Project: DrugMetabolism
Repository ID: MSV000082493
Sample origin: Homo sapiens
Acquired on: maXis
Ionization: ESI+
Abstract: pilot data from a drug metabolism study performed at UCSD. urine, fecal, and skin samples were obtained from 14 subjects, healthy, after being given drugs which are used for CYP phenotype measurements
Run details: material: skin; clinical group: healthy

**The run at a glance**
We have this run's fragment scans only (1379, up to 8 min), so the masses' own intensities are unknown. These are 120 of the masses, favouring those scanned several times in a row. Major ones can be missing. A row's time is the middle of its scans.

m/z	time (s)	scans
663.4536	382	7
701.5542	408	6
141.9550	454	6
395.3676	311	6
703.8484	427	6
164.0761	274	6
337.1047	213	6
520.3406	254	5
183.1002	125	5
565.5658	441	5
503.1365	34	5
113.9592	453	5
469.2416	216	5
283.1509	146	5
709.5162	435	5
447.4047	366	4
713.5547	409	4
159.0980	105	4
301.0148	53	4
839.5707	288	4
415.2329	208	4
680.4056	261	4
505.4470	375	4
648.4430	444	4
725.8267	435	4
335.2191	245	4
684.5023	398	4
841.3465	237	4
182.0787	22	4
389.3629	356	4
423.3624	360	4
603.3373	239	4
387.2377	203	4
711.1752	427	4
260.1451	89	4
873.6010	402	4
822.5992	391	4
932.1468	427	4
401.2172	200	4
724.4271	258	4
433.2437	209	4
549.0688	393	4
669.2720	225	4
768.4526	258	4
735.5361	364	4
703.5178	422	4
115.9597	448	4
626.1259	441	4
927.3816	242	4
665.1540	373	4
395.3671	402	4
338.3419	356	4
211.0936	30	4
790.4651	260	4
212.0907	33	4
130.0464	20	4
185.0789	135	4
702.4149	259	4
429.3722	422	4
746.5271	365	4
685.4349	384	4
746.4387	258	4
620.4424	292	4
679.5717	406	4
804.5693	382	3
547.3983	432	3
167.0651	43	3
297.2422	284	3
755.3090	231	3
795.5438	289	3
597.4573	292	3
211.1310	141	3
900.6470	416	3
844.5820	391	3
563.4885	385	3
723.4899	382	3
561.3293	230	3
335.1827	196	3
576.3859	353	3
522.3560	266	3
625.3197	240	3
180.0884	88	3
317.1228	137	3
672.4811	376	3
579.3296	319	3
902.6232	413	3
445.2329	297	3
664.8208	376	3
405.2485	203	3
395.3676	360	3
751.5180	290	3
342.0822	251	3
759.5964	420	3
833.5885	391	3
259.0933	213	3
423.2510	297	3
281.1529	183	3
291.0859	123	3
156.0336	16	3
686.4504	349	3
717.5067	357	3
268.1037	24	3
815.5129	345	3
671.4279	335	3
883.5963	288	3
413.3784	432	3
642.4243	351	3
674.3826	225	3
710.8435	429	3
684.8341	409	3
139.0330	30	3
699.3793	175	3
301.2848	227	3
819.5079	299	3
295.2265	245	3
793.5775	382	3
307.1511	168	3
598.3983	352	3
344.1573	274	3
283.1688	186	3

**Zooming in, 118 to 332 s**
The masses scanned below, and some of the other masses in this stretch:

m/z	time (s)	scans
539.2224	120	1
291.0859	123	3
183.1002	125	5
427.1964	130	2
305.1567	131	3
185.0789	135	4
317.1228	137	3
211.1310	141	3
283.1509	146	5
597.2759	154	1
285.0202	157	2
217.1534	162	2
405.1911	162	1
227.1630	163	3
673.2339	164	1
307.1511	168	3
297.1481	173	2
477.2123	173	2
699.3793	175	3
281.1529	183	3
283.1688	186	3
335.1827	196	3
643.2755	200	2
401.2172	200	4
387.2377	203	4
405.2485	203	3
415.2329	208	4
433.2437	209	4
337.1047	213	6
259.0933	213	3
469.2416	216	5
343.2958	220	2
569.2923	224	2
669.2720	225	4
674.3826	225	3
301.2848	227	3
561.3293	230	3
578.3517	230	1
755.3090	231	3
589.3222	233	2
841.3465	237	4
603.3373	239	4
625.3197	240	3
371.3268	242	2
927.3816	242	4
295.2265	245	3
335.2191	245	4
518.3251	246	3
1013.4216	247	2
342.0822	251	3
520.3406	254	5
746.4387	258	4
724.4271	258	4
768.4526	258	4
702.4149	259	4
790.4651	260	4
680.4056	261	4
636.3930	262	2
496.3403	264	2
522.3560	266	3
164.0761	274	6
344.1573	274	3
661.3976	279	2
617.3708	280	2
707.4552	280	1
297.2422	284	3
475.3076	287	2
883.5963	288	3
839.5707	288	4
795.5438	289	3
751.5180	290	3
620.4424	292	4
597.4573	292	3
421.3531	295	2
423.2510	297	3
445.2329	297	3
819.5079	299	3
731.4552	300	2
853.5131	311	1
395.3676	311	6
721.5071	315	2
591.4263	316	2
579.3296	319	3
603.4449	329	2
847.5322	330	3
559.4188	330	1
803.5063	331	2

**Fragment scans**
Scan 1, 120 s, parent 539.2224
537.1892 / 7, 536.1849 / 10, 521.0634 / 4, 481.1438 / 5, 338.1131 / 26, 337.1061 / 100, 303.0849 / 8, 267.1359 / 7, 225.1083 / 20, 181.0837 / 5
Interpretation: Ion formula probably C28H36NaO9+. A better scan would help confirm this.
Annotated peaks:
- m/z 225.1083 C10H18NaO4+
- m/z 481.1438 C24H26NaO9+ (loss of C4H10)

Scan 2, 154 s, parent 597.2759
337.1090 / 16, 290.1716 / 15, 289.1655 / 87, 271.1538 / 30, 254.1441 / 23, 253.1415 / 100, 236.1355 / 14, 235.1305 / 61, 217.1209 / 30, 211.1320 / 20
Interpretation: C26H45O15+; most likely C26H44O15 as [M+H]+. No structure assigned.
Annotated peaks:
- m/z 211.1320 C12H19O3+
- m/z 217.1209 C14H17O2+
- m/z 235.1305 C14H19O3+
- m/z 253.1415 C14H21O4+
- m/z 271.1538 C14H23O5+
- m/z 289.1655 C14H25O6+
- m/z 337.1090 C13H21O10+

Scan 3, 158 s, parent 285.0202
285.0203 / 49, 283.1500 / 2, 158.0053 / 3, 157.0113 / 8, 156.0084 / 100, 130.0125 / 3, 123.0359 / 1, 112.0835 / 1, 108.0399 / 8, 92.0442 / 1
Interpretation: Sulfachloropyridazine, Nc1ccc(S(=O)(=O)Nc2ccc(Cl)nn2)cc1; C10H9ClN4O2S, [M+H]+. No standard was run. Likely class: Benzene and substituted derivatives.
Candidates for C10H9ClN4O2S [M+H]+, with the chance of each:
- Sulfachloropyridazine, Nc1ccc(S(=O)(=O)Nc2ccc(Cl)nn2)cc1 0.90
- Sulfaclozine, Nc1ccc(S(=O)(=O)Nc2cncc(Cl)n2)cc1 0.04
- not listed 0.06

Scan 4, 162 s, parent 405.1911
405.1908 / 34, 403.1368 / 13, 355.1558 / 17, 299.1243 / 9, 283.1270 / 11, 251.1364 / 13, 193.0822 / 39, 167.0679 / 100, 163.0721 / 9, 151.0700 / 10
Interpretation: Composition C22H29O7+; not identified further.
Annotated peaks:
- m/z 167.0679 C9H11O3+
- m/z 299.1243 C18H19O4+ (loss of C4H10O3)
- m/z 355.1558 C21H23O5+
- m/z 405.1908 precursor

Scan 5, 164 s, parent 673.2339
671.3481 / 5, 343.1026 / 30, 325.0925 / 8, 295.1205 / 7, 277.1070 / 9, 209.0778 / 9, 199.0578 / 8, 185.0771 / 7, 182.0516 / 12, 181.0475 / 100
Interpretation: C30H41O17+; most likely C30H40O17 as [M+H]+. No structure assigned. Likely class: Tannins.
Annotated peaks:
- m/z 181.0475 C9H9O4+
- m/z 199.0578 C9H11O5+
- m/z 209.0778 C11H13O4+
- m/z 277.1070 C15H17O5+
- m/z 325.0925 C15H17O8+
- m/z 343.1026 C15H19O9+

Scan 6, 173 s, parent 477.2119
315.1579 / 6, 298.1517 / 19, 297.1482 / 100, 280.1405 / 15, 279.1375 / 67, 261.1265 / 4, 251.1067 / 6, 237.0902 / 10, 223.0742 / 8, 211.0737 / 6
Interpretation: C25H33O9+; most likely C25H32O9 as [M+H]+. No structure assigned.
Annotated peaks:
- m/z 211.0737 C14H11O2+
- m/z 223.0742 C15H11O2+
- m/z 237.0902 C16H13O2+
- m/z 251.1067 C17H15O2+
- m/z 279.1375 C19H19O2+ (loss of C6H14O7)
- m/z 297.1482 C19H21O3+ (loss of C6H12O6)
- m/z 315.1579 C19H23O4+ (loss of C6H10O5)

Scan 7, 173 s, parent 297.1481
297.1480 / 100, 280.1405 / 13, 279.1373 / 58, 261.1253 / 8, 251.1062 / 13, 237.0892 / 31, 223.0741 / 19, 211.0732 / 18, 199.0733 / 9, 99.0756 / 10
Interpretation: C19H21O3+; most likely C19H20O3 as [M+H]+. No structure assigned.
Annotated peaks:
- m/z 199.0733 C13H11O2+ (loss of C6H10O)
- m/z 211.0732 C14H11O2+ (loss of C5H10O)
- m/z 223.0741 C15H11O2+ (loss of C4H10O)
- m/z 237.0892 C16H13O2+ (loss of C3H8O)
- m/z 251.1062 C17H15O2+ (loss of C2H6O)
- m/z 261.1253 C19H17O+ (loss of 2 H2O)
- m/z 279.1373 C19H19O2+ (loss of H2O)
- m/z 297.1480 precursor

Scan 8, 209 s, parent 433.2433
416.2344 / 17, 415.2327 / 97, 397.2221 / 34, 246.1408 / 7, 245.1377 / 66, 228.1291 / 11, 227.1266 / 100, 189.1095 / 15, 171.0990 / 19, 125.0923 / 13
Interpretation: Ion formula probably C21H37O9+.
Annotated peaks:
- m/z 171.0990 C9H15O3+
- m/z 189.1095 C9H17O4+
- m/z 227.1266 C12H19O4+
- m/z 245.1377 C12H21O5+ (loss of C9H16O4)
- m/z 397.2221 C21H33O7+ (loss of 2 H2O)
- m/z 415.2327 C21H35O8+ (loss of H2O)

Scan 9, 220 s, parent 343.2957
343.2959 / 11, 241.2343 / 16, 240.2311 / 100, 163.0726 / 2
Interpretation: Composition C19H39N2O3+; not identified further. Likely class: Carboxylic acids and derivatives.
Annotated peaks:
- m/z 240.2311 C15H30NO+ (loss of C4H9NO2)
- m/z 343.2959 precursor

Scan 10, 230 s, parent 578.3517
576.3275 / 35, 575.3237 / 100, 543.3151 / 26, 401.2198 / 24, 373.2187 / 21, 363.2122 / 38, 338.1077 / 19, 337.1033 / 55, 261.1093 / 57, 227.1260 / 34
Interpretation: Ion formula probably C28H52NO11+. This ion alone may not settle the call.

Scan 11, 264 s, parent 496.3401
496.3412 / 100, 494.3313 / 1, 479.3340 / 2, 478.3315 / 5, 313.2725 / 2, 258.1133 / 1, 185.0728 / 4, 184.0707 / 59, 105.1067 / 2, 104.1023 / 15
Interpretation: Lipid LPC 16:0 (C24H51NO7P, [M]+), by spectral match. (lysophosphatidylcholine).
Annotated peaks:
- m/z 184.0707 C5H15NO4P+
- m/z 313.2725 C19H37O3+ (loss of C5H14NO4P)
- m/z 478.3315 C24H49NO6P+ (loss of H2O)
- m/z 496.3412 precursor

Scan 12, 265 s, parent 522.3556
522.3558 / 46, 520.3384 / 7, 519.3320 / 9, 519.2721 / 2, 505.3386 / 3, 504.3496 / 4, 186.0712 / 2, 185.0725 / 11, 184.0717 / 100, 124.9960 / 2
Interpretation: Composition C26H53NO7P+; not identified further. Likely class: Glycerophospholipids.
Annotated peaks:
- m/z 184.0717 C5H15NO4P+
- m/z 522.3558 precursor

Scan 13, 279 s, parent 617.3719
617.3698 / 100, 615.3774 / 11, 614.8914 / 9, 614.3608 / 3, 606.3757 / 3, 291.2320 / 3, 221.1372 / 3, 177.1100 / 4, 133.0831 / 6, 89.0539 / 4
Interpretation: Ion formula probably C28H57O14+. A better scan would help confirm this.

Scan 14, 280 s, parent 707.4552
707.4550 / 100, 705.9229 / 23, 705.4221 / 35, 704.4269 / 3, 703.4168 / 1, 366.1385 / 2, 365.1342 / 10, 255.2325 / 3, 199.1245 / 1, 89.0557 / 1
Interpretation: Ion formula probably C34H68NaO13+. This ion alone may not settle the call.

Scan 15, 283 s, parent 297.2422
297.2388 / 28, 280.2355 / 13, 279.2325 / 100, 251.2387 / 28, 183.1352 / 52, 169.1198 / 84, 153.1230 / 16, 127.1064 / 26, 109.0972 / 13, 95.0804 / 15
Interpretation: Composition C18H33O3+; not identified further. A better scan would help confirm this.
Annotated peaks:
- m/z 169.1198 C10H17O2+ (loss of C8H16O)
- m/z 183.1352 C11H19O2+ (loss of C7H14O)
- m/z 279.2325 C18H31O2+ (loss of H2O)
- m/z 297.2388 precursor

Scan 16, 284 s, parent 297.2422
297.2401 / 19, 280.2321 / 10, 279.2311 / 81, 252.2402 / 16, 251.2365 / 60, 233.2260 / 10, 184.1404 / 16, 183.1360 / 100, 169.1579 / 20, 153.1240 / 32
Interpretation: C18H33O3+; most likely C18H32O3 as [M+H]+. No structure assigned.
Annotated peaks:
- m/z 169.1579 C11H21O+ (loss of C7H12O2)
- m/z 183.1360 C11H19O2+ (loss of C7H14O)
- m/z 233.2260 C17H29+ (loss of CH2O2 + H2O)
- m/z 251.2365 C17H31O+ (loss of CH2O2)
- m/z 279.2311 C18H31O2+ (loss of H2O)
- m/z 297.2401 precursor

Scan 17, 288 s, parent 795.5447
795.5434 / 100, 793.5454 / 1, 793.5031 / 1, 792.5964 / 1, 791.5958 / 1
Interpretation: Ion formula probably C39H80NaO14+. This ion alone may not settle the call.

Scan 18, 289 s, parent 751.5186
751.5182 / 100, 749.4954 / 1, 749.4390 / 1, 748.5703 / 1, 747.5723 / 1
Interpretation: Composition C37H76NaO13+; not identified further. This ion alone may not settle the call.

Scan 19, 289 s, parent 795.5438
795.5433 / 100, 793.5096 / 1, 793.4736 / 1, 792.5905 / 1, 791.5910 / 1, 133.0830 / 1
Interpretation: Ion formula probably C39H80NaO14+. This ion alone may not settle the call.

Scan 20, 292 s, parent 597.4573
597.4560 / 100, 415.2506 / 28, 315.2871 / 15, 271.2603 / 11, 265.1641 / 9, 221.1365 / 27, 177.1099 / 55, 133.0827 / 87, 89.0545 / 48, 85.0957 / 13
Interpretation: C31H65O10+; most likely C31H64O10 as [M+H]+. No structure assigned.

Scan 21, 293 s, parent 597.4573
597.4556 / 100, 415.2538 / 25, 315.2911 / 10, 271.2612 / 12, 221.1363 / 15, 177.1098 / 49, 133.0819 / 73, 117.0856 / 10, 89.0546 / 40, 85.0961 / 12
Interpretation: C31H65O10+; most likely C31H64O10 as [M+H]+. No structure assigned.

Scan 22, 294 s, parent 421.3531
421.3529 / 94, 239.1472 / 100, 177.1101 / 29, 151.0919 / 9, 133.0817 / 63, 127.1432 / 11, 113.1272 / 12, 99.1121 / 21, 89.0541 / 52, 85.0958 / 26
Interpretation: Composition C23H49O6+; not identified further. A better scan would help confirm this.

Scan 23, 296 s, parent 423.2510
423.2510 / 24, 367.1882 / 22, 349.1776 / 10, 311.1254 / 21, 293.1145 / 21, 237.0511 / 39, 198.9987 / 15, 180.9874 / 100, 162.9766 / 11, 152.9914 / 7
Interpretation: [M+H]+ of C20H39O7P, probably dibutyl 2-dibutoxyphosphorylbutanedioate, CCCCOC(=O)CC(C(=O)OCCCC)P(=O)(OCCCC)OCCCC.
Candidates for C20H39O7P [M+H]+, with the chance of each:
- dibutyl 2-dibutoxyphosphorylbutanedioate, CCCCOC(=O)CC(C(=O)OCCCC)P(=O)(OCCCC)OCCCC 0.76
- not listed 0.24
Annotated peaks:
- m/z 162.9766 C4H4O5P+
- m/z 180.9874 C4H6O6P+
- m/z 198.9987 C4H8O7P+
- m/z 237.0511 C8H14O6P+ (loss of C12H26O)
- m/z 293.1145 C12H22O6P+ (loss of C8H18O)
- m/z 311.1254 C12H24O7P+ (loss of C8H16)
- m/z 349.1776 C16H30O6P+ (loss of C4H10O)
- m/z 367.1882 C16H32O7P+ (loss of C4H8)
- m/z 423.2510 precursor

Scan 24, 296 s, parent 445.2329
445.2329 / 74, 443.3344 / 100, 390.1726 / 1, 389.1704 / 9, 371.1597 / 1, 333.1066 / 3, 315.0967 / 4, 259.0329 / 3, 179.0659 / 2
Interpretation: Elutes with scan 23, and the two masses fit one molecule, C20H39O7P, as [M+H]+ there and [M+Na]+ here. The ion is then C20H39NaO7P+.

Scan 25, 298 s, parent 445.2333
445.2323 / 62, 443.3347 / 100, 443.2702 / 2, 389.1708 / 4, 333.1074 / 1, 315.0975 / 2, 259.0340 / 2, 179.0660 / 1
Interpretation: Comes out with scan 23, and together they fit one molecule, C20H39O7P, as [M+H]+ there and [M+Na]+ here. So this ion is probably C20H39NaO7P+.

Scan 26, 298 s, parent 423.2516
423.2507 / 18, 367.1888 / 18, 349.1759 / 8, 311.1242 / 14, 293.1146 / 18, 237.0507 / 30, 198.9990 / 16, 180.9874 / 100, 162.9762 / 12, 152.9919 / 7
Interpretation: [M+H]+ of C20H39O7P, probably dibutyl 2-dibutoxyphosphorylbutanedioate, CCCCOC(=O)CC(C(=O)OCCCC)P(=O)(OCCCC)OCCCC.
Candidates for C20H39O7P [M+H]+, with the chance of each:
- dibutyl 2-dibutoxyphosphorylbutanedioate, CCCCOC(=O)CC(C(=O)OCCCC)P(=O)(OCCCC)OCCCC 0.76
- not listed 0.24
Annotated peaks:
- m/z 180.9874 C4H6O6P+
- m/z 198.9990 C4H8O7P+
- m/z 237.0507 C8H14O6P+ (loss of C12H26O)
- m/z 293.1146 C12H22O6P+ (loss of C8H18O)
- m/z 311.1242 C12H24O7P+ (loss of C8H16)
- m/z 349.1759 C16H30O6P+ (loss of C4H10O)
- m/z 367.1888 C16H32O7P+ (loss of C4H8)
- m/z 423.2507 precursor

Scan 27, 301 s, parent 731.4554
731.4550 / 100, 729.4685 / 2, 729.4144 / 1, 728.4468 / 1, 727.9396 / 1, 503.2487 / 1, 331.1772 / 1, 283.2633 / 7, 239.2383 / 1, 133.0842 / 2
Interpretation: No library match. Ranked ion formulas (unconfirmed): C38H67O13+, score 0.18.

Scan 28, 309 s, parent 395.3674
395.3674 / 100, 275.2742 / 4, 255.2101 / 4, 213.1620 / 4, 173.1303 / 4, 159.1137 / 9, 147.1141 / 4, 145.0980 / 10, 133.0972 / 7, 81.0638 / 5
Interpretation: Ion formula probably C29H47+. A better scan would help confirm this.

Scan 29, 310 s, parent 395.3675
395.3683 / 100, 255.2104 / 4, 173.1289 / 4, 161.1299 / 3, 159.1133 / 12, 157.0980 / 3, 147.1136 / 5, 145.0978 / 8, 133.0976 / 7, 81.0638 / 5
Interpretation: Ion formula probably C29H47+.

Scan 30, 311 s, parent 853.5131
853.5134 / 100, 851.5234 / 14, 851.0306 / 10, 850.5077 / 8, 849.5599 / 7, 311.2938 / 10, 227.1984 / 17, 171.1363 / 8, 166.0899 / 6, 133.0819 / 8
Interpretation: Ion formula probably C48H79KO8P+. This ion alone may not settle the call.

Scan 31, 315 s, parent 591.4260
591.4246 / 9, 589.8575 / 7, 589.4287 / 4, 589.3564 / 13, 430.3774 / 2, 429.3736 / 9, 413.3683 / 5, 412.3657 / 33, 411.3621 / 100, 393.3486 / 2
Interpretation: C35H59O7+; most likely C35H58O7 as [M+H]+. No structure assigned.
Candidates for C35H58O7 [M+H]+, with the chance of each:
- CCC(CCC(C)C1CCC2C3C(=O)C=C4CC(OC5OC(CO)C(O)C(O)C5O)CCC4(C)C3CCC12C)C(C)C 0.47
- not listed 0.53
Annotated peaks:
- m/z 411.3621 C29H47O+ (loss of C6H12O6)
- m/z 429.3736 C29H49O2+ (loss of C6H10O5)
- m/z 591.4246 precursor

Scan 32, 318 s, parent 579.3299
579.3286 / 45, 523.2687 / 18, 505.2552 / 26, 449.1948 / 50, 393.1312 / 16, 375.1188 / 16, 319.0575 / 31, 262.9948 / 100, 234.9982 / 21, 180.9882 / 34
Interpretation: Ion formula probably C28H52O10P+.
Annotated peaks:
- m/z 180.9882 C4H6O6P+
- m/z 234.9982 C7H8O7P+
- m/z 393.1312 C16H26O9P+ (loss of C12H26O)
- m/z 449.1948 C20H34O9P+ (loss of C8H18O)
- m/z 505.2552 C24H42O9P+ (loss of C4H10O)
- m/z 523.2687 C24H44O10P+ (loss of C4H8)
- m/z 579.3286 precursor

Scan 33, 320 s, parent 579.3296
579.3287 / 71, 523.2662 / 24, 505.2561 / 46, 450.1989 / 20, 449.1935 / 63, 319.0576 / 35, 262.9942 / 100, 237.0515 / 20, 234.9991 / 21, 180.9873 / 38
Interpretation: Ion formula probably C28H52O10P+.
Annotated peaks:
- m/z 180.9873 C4H6O6P+
- m/z 449.1935 C20H34O9P+ (loss of C8H18O)
- m/z 505.2561 C24H42O9P+ (loss of C4H10O)
- m/z 523.2662 C24H44O10P+ (loss of C4H8)
- m/z 579.3287 precursor

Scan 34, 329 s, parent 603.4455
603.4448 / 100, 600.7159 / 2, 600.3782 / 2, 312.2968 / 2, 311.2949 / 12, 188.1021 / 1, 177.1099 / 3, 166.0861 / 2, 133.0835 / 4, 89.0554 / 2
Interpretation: C31H64NaO9+; most likely C31H64O9 as [M+Na]+. No structure assigned. Likely class: Organooxygen compounds. This ion alone may not settle the call.
Annotated peaks:
- m/z 311.2949 C20H39O2+
- m/z 603.4448 precursor

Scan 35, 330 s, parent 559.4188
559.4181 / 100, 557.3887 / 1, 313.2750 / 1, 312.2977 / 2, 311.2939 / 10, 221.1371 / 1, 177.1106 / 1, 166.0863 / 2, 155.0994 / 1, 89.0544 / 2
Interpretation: C29H60NaO8+; most likely C29H60O8 as [M+Na]+. No structure assigned. Likely class: Organooxygen compounds. This ion alone may not settle the call.
Annotated peaks:
- m/z 311.2939 C20H39O2+
- m/z 313.2750 C19H37O3+
- m/z 559.4181 precursor

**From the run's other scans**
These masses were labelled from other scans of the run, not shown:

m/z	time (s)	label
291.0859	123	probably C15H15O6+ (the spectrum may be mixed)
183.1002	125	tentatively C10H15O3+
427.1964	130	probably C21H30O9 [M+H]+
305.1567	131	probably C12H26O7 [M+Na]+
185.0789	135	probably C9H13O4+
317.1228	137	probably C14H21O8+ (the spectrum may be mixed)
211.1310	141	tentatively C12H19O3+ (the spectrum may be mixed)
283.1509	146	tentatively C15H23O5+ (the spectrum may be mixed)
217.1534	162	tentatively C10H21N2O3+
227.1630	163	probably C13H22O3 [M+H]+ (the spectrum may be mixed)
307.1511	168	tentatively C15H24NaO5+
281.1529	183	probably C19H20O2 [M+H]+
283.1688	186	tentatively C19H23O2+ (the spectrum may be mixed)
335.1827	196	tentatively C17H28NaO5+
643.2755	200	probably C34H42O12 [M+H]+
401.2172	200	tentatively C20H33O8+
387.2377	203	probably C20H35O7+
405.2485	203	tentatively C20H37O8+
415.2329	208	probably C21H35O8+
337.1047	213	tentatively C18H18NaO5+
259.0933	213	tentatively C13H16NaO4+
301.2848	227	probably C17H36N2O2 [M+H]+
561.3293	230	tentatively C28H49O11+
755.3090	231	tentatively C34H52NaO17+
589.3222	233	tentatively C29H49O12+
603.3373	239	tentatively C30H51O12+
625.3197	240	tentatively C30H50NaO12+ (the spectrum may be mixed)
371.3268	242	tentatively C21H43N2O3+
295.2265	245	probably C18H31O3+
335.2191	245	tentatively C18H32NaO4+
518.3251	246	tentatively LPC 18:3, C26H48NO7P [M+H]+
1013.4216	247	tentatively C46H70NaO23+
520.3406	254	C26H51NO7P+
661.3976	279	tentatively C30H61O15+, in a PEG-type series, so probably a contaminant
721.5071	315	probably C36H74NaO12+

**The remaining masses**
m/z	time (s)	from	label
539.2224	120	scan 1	tentatively C28H36NaO9+
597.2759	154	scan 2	probably C26H44O15 [M+H]+
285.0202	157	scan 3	Sulfachloropyridazine, C10H9ClN4O2S [M+H]+, often an added standard
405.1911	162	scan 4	C22H29O7+
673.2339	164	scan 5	probably C30H40O17 [M+H]+
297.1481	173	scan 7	probably C19H20O3 [M+H]+
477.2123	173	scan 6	probably C25H32O9 [M+H]+
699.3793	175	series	likely an ethoxylated polymer, in a series 44.026 Da apart in neutral mass
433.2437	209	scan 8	tentatively C21H37O9+
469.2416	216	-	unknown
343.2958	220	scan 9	C19H39N2O3+
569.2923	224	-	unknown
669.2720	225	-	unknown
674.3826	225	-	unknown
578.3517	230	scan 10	tentatively C28H52NO11+
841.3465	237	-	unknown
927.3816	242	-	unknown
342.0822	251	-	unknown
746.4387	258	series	likely an ethoxylated polymer, in a series 44.026 Da apart in neutral mass
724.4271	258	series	likely an ethoxylated polymer, in a series 44.026 Da apart in neutral mass
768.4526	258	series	likely an ethoxylated polymer, in a series 44.026 Da apart in neutral mass
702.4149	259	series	likely an ethoxylated polymer, in a series 44.026 Da apart in neutral mass
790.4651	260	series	likely an ethoxylated polymer, in a series 44.026 Da apart in neutral mass
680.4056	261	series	likely an ethoxylated polymer, in a series 44.026 Da apart in neutral mass
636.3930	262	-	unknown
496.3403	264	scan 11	putatively LPC 16:0, C24H51NO7P [M]+
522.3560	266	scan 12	C26H53NO7P+
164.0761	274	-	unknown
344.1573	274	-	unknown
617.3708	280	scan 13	tentatively C28H57O14+, in a PEG-type series, so probably a contaminant
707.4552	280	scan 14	tentatively C34H68NaO13+
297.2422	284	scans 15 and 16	probably C18H32O3 [M+H]+
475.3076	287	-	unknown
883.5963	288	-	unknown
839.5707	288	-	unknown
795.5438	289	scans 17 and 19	tentatively C39H80NaO14+
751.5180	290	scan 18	probably C37H76NaO13+
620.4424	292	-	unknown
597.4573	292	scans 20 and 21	probably C31H64O10 [M+H]+
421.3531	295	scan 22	probably C23H49O6+
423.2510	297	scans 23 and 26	likely dibutyl 2-dibutoxyphosphorylbutanedioate, C20H39O7P [M+H]+, usually a lab contaminant
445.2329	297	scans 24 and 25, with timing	probably [M+Na]+ of the molecule that gives 423.2510 (likely dibutyl 2-dibutoxyphosphorylbutanedioate), usually a lab contaminant
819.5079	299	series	likely an ethoxylated polymer, in a series 44.026 Da apart in neutral mass
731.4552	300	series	likely an ethoxylated polymer, in a series 44.026 Da apart in neutral mass
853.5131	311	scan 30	tentatively C48H79KO8P+, in a PEG-type series, so probably a contaminant
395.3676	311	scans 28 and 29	tentatively C29H47+
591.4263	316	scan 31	probably C35H58O7 [M+H]+
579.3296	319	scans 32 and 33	tentatively C28H52O10P+
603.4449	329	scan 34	probably C31H64O9 [M+Na]+
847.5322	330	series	likely an ethoxylated polymer, in a series 44.026 Da apart in neutral mass
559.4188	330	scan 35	probably C29H60O8 [M+Na]+
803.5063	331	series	likely an ethoxylated polymer, in a series 44.026 Da apart in neutral mass

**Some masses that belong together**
- At 297 s, 2 masses probably come from one molecule, likely dibutyl 2-dibutoxyphosphorylbutanedioate (C20H39O7P), usually a lab contaminant: 423.2510 [M+H]+ and 445.2329 [M+Na]+.